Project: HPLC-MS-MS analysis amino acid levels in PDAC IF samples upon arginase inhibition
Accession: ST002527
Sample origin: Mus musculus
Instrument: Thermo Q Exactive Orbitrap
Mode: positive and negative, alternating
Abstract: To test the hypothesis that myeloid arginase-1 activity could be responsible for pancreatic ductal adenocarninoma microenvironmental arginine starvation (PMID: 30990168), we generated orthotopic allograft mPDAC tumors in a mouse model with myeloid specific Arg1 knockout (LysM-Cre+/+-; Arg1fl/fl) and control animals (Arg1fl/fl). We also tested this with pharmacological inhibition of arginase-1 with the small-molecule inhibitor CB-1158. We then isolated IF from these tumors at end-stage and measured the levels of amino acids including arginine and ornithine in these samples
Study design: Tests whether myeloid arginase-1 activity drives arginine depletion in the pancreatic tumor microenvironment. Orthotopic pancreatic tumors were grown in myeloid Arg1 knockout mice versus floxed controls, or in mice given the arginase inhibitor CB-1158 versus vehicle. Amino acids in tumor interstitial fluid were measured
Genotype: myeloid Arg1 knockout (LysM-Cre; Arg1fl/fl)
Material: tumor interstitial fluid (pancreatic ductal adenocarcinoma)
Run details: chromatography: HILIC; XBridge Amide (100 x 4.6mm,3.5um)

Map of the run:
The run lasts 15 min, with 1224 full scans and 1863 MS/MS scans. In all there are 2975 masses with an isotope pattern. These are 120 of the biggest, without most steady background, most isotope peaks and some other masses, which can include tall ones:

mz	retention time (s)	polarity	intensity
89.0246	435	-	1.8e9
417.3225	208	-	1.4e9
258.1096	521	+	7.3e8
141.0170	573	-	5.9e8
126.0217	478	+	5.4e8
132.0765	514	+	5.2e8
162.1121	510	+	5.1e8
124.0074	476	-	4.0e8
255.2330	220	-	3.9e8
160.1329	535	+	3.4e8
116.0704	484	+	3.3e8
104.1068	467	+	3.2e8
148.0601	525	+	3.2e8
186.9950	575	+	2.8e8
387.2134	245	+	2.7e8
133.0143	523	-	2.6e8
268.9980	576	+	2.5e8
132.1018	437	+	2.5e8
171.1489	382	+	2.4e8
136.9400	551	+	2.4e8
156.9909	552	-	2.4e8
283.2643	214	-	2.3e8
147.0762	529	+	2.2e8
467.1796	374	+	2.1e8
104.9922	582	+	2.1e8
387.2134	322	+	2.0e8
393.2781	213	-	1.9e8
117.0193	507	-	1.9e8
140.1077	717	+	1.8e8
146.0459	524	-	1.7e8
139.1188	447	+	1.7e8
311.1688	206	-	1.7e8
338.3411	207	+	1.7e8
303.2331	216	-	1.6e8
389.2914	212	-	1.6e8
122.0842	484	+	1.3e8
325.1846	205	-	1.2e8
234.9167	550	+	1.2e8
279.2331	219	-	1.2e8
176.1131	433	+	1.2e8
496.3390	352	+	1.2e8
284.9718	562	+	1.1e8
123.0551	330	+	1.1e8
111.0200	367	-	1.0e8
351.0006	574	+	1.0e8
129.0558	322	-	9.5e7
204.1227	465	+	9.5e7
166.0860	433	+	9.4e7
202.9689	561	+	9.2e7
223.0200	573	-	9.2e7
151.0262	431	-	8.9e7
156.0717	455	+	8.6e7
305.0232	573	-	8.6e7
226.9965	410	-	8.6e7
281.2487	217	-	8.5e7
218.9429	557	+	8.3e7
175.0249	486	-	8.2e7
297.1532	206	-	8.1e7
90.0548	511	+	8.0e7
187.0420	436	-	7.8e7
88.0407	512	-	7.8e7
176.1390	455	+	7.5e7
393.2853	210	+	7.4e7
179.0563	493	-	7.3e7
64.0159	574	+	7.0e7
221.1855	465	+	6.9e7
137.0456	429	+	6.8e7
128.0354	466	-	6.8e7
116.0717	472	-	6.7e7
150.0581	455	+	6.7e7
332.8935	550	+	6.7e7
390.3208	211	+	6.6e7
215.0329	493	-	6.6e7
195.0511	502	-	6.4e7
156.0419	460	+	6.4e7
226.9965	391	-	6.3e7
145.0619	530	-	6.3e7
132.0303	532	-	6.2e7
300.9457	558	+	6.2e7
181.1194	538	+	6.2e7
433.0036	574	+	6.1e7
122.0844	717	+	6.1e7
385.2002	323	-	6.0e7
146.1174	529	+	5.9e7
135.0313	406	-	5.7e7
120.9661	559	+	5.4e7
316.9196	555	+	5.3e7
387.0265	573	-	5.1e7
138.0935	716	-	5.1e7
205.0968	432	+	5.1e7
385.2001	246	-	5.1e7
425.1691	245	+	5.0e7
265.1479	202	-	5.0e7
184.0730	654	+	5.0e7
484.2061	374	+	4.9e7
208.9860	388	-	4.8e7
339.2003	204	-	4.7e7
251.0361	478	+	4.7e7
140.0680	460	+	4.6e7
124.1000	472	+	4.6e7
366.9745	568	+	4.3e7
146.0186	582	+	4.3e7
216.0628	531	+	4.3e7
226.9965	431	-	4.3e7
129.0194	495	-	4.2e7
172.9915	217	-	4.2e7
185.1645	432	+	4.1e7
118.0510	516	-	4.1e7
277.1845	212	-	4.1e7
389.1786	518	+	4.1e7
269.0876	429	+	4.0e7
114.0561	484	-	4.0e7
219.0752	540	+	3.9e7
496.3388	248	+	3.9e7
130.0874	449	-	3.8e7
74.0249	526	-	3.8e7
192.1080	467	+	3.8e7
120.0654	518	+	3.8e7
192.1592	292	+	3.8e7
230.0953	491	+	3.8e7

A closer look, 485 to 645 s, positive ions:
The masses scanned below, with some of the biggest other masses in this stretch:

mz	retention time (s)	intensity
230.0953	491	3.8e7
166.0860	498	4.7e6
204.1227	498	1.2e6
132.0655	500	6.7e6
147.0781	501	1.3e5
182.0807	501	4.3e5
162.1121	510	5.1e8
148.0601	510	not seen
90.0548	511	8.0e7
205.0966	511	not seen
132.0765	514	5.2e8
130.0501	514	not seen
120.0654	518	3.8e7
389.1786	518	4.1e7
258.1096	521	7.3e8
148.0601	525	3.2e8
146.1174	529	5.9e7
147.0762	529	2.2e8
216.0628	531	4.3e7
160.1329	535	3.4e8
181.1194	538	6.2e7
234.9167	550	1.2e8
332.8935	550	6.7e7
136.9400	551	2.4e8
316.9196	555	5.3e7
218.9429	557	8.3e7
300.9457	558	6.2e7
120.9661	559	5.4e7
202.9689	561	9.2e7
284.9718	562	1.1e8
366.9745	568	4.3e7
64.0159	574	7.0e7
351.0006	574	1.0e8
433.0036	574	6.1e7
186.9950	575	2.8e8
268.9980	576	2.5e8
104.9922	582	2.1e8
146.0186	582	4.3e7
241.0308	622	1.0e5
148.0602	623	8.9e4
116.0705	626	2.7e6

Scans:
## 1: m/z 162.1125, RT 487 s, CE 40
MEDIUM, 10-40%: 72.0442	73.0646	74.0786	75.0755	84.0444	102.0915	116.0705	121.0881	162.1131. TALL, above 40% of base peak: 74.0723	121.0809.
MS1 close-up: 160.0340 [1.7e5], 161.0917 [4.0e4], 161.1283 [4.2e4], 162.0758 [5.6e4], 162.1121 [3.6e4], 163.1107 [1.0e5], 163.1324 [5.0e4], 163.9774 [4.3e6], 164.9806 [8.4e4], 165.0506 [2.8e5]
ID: The ion is C7H16NO3+. A better scan would help confirm this. The spectrum may be mixed.
Fragment ions:
  162.1131 C7H16NO3+ (precursor)
  116.0705 C5H10NO2+ loss of C2H6O
  102.0915 C5H12NO+ loss of C2H4O2
  84.0444 C4H6NO+
  73.0646 C4H9O+ loss of C3H7NO2
  72.0442 C3H6NO+ loss of C4H10O2

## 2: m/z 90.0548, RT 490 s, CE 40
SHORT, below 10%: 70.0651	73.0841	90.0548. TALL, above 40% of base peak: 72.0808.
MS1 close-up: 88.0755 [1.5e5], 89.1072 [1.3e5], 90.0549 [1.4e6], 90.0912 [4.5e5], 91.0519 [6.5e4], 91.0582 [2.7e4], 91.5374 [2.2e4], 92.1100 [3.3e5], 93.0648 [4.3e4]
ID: The ion is C3H8NO2+. Some main peaks are unassigned, so the spectrum may be mixed.

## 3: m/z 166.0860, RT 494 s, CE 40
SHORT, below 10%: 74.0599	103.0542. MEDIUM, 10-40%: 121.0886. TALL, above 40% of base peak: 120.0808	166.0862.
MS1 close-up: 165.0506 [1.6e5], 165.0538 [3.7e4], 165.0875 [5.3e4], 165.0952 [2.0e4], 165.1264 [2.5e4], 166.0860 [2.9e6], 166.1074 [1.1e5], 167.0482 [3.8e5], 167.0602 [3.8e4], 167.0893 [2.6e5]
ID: [M+H]+ of C9H11NO2; best candidate, uncertain: Phenylalanine, NC(Cc1ccccc1)C(=O)O.
Chance of each structure for C9H11NO2 [M+H]+:
  Phenylalanine, NC(Cc1ccccc1)C(=O)O, p=67%
  none of these, p=33%
Fragment ions:
  166.0862 C9H12NO2+ (precursor)
  121.0886 C8H11N+•
  120.0808 C8H10N+ loss of CH2O2
  103.0542 C8H7+ loss of CH5NO2

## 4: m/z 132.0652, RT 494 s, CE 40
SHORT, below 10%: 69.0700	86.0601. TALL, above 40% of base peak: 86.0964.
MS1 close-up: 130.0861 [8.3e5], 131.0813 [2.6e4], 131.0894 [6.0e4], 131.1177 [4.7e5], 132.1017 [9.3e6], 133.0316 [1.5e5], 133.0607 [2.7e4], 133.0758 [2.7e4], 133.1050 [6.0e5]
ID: The ion is C5H10NO3+. A better scan would help confirm this. Some main peaks are unassigned, so the spectrum may be mixed. The spectrum may be mixed.

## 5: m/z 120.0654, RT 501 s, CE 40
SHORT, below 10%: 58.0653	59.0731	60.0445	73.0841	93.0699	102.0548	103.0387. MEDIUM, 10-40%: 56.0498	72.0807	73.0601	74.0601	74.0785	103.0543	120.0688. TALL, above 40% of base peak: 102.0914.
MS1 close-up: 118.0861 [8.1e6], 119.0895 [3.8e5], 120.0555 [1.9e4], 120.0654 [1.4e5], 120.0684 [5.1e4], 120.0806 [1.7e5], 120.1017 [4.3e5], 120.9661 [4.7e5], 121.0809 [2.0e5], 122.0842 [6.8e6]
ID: The ion is C4H10NO3+. The spectrum may be mixed.

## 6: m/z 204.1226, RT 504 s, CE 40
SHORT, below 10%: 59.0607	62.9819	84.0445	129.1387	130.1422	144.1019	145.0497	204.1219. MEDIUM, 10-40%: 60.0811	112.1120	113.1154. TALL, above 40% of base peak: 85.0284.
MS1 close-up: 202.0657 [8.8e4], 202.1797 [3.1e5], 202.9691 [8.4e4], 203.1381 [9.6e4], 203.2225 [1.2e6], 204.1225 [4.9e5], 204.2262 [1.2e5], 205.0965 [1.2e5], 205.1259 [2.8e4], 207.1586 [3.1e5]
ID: [M]+ of C9H18NO4; a weak lead is Acetylcarnitine, CC(=O)OC(CC(=O)O)C[N+](C)(C)C or something close to it.
Fragment ions:
  204.1219 C9H18NO4+ (precursor)
  145.0497 C6H9O4+ loss of C3H9N
  112.1120 C7H14N+ loss of C2H4O4
  85.0284 C4H5O2+
  60.0811 C3H10N+

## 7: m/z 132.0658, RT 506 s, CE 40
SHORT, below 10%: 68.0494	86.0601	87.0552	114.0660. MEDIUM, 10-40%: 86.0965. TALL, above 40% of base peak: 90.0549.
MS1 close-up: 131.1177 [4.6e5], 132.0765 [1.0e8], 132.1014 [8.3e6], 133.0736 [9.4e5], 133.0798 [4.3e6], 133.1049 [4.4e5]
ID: Likely N-acetylalanine, CC(=O)NC(C)C(=O)O (C5H9NO3, [M+H]+). The spectrum may be mixed.
Chance of each structure for C5H9NO3 [M+H]+:
  N-acetylalanine, CC(=O)NC(C)C(=O)O, p=74%
  none of these, p=26%
Fragment ions:
  90.0549 C3H8NO2+ loss of C2H2O
  86.0601 C4H8NO+ loss of CH2O2

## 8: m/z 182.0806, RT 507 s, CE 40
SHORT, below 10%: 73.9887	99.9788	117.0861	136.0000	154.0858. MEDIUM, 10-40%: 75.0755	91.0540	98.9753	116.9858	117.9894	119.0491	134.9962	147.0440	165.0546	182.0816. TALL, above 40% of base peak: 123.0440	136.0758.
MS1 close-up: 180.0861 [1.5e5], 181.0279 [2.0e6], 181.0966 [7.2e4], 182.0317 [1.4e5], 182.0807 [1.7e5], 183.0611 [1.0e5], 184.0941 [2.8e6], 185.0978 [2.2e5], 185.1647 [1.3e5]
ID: [M+H]+ of C9H11NO3; best candidate, uncertain: Tyrosine, NC(Cc1ccc(O)cc1)C(=O)O.
Chance of each structure for C9H11NO3 [M+H]+:
  Tyrosine, NC(Cc1ccc(O)cc1)C(=O)O, p=50%
  none of these, p=50%
Fragment ions:
  182.0816 C9H12NO3+ (precursor)
  165.0546 C9H9O3+ loss of NH3
  154.0858 C8H12NO2+ loss of CO
  147.0440 C9H7O2+ loss of H2O + NH3
  136.0758 C8H10NO+ loss of CH2O2
  123.0440 C7H7O2+ loss of C2H5NO
  119.0491 C8H7O+ loss of CH5NO2
  91.0540 C7H7+ loss of C2H5NO3

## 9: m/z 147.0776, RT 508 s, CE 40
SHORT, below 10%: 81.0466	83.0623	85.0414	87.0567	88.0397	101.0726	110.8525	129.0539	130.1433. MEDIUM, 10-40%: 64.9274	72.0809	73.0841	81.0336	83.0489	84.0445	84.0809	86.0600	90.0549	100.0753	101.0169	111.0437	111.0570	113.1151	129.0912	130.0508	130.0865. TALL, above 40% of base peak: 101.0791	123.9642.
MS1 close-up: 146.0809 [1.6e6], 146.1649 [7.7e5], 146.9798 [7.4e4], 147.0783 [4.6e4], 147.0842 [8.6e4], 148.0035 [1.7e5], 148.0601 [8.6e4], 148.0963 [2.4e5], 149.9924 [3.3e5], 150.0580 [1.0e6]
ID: Fragments with one fitting formula: 100.0753 C5H10NO+, 90.0549 C3H8NO2+, 88.0397 C3H6NO2+, 86.0600 C4H8NO+, 84.0809 C5H10N+, 84.0445 C4H6NO+, 83.0489 C5H7O+, 81.0336 C5H5O+, 72.0809 C4H10N+. Possible markers: 84.0809 (lysine or pipecolate immonium). The spectrum may be mixed.

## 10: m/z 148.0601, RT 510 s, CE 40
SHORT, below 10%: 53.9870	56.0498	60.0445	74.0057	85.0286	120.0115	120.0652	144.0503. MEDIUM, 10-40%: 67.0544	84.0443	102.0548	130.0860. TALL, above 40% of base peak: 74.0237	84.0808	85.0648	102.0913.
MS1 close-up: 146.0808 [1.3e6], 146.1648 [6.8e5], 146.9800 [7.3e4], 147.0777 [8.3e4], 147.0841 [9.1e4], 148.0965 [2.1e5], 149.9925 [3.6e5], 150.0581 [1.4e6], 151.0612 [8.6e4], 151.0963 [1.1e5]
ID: Likely formula C5H9NO4 ([M+H]+, ion C5H10NO4+).

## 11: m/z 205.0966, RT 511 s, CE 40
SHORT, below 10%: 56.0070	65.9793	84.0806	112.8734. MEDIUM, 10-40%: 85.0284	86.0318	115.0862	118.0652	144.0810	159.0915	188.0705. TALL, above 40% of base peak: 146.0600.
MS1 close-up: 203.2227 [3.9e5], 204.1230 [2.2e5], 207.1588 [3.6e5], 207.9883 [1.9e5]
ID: [M+H]+ of C11H12N2O2; best candidate, uncertain: Tryptophan, NC(Cc1c[nH]c2ccccc12)C(=O)O.
Chance of each structure for C11H12N2O2 [M+H]+:
  Tryptophan, NC(Cc1c[nH]c2ccccc12)C(=O)O, p=52%
  none of these, p=48%
Fragment ions:
  188.0705 C11H10NO2+ loss of NH3
  159.0915 C10H11N2+ loss of CH2O2
  146.0600 C9H8NO+ loss of C2H5NO
  144.0810 C10H10N+ loss of CH3NO2
  118.0652 C8H8N+ loss of C3H5NO2
  85.0284 C4H5O2+
  84.0806 C5H10N+

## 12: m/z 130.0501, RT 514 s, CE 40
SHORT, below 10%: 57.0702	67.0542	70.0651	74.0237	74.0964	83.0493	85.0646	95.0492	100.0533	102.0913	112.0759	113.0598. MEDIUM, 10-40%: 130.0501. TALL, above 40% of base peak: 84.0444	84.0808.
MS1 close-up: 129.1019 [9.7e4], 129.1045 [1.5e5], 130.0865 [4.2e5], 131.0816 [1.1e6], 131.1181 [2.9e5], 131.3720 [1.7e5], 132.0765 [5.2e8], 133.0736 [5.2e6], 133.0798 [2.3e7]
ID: The ion is C5H8NO3+.

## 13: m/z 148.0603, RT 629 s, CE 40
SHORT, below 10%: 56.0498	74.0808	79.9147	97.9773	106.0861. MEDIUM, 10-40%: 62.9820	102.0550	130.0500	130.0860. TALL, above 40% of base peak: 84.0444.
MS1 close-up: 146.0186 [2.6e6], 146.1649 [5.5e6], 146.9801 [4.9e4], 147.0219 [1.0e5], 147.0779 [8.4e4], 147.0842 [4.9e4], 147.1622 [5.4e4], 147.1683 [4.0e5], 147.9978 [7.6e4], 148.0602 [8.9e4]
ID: [M+H]+ of C5H9NO4; probably glutamic acid, NC(CCC(=O)O)C(=O)O or a near isomer. The spectrum may be mixed.
Chance of each structure for C5H9NO4 [M+H]+:
  glutamic acid, NC(CCC(=O)O)C(=O)O, p=45%
  none of these, p=55%
Fragment ions:
  130.0500 C5H8NO3+ loss of H2O
  102.0550 C4H8NO2+ loss of CH2O2
  84.0444 C4H6NO+ loss of CH2O2 + H2O
  56.0498 C3H6N+ loss of C2H4O4

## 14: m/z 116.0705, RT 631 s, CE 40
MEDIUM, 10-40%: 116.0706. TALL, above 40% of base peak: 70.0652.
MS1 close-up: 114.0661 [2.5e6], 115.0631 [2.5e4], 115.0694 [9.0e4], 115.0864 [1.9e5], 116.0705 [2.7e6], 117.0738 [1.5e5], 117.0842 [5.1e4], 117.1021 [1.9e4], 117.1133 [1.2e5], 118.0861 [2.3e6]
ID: C5H9NO2, seen as [M+H]+; assigned to Proline, O=C(O)C1CCCN1. A better scan would help confirm this.
Chance of each structure for C5H9NO2 [M+H]+:
  Proline, O=C(O)C1CCCN1, p=90%
  none of these, p=10%
Fragment ions:
  116.0706 C5H10NO2+ (precursor)
  70.0652 C4H8N+ pyrrolinium (proline/pyrrolidine immonium)

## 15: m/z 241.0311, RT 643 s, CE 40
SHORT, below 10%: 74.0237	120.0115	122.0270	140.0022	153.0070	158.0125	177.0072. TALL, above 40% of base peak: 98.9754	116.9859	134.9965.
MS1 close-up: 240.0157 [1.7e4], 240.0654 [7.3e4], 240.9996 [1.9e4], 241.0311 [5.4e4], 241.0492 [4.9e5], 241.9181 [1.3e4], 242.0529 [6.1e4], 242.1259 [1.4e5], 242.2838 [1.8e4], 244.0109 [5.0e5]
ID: The ion is C6H13N2O4S2+. A better scan would help confirm this. Some main peaks are unassigned, so the spectrum may be mixed. The spectrum may be mixed.

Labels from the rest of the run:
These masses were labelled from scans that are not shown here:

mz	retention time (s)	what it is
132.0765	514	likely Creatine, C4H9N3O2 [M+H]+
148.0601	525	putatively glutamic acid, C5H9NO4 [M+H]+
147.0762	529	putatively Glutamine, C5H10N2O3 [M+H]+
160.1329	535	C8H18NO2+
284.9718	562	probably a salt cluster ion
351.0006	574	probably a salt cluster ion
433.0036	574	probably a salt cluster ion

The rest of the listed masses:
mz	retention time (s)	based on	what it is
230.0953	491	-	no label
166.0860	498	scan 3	tentatively Phenylalanine, C9H11NO2 [M+H]+
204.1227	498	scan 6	tentatively Acetylcarnitine or an isomer, C9H18NO4 [M]+
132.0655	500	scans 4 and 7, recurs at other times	likely N-acetylalanine, C5H9NO3 [M+H]+ (the spectrum may be mixed) (perhaps background, or a peak's tail)
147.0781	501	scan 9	no label
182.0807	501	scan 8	tentatively Tyrosine, C9H11NO3 [M+H]+
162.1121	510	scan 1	probably C7H16NO3+ (the spectrum may be mixed)
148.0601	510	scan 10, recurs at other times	probably C5H9NO4 [M+H]+ (not in the survey scan, so doubtful) (perhaps background, or a peak's tail)
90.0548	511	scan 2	probably C3H8NO2+ (the spectrum may be mixed)
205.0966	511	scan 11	tentatively Tryptophan, C11H12N2O2 [M+H]+ (not in the survey scan, so doubtful)
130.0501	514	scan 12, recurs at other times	probably C5H8NO3+ (not in the survey scan, so doubtful) (perhaps background, or a peak's tail)
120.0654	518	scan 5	probably C4H10NO3+ (the spectrum may be mixed)
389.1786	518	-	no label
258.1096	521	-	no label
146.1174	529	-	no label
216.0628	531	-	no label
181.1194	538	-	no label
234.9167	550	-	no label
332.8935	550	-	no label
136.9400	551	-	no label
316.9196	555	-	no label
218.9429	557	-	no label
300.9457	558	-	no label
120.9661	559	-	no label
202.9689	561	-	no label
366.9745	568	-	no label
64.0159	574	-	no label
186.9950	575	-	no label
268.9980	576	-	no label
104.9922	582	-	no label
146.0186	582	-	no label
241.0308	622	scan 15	probably C6H13N2O4S2+ (the spectrum may be mixed)
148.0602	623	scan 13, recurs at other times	likely glutamic acid or an isomer, C5H9NO4 [M+H]+ (the spectrum may be mixed) (perhaps background, or a peak's tail)
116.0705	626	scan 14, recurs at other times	likely Proline, C5H9NO2 [M+H]+ (perhaps background, or a peak's tail)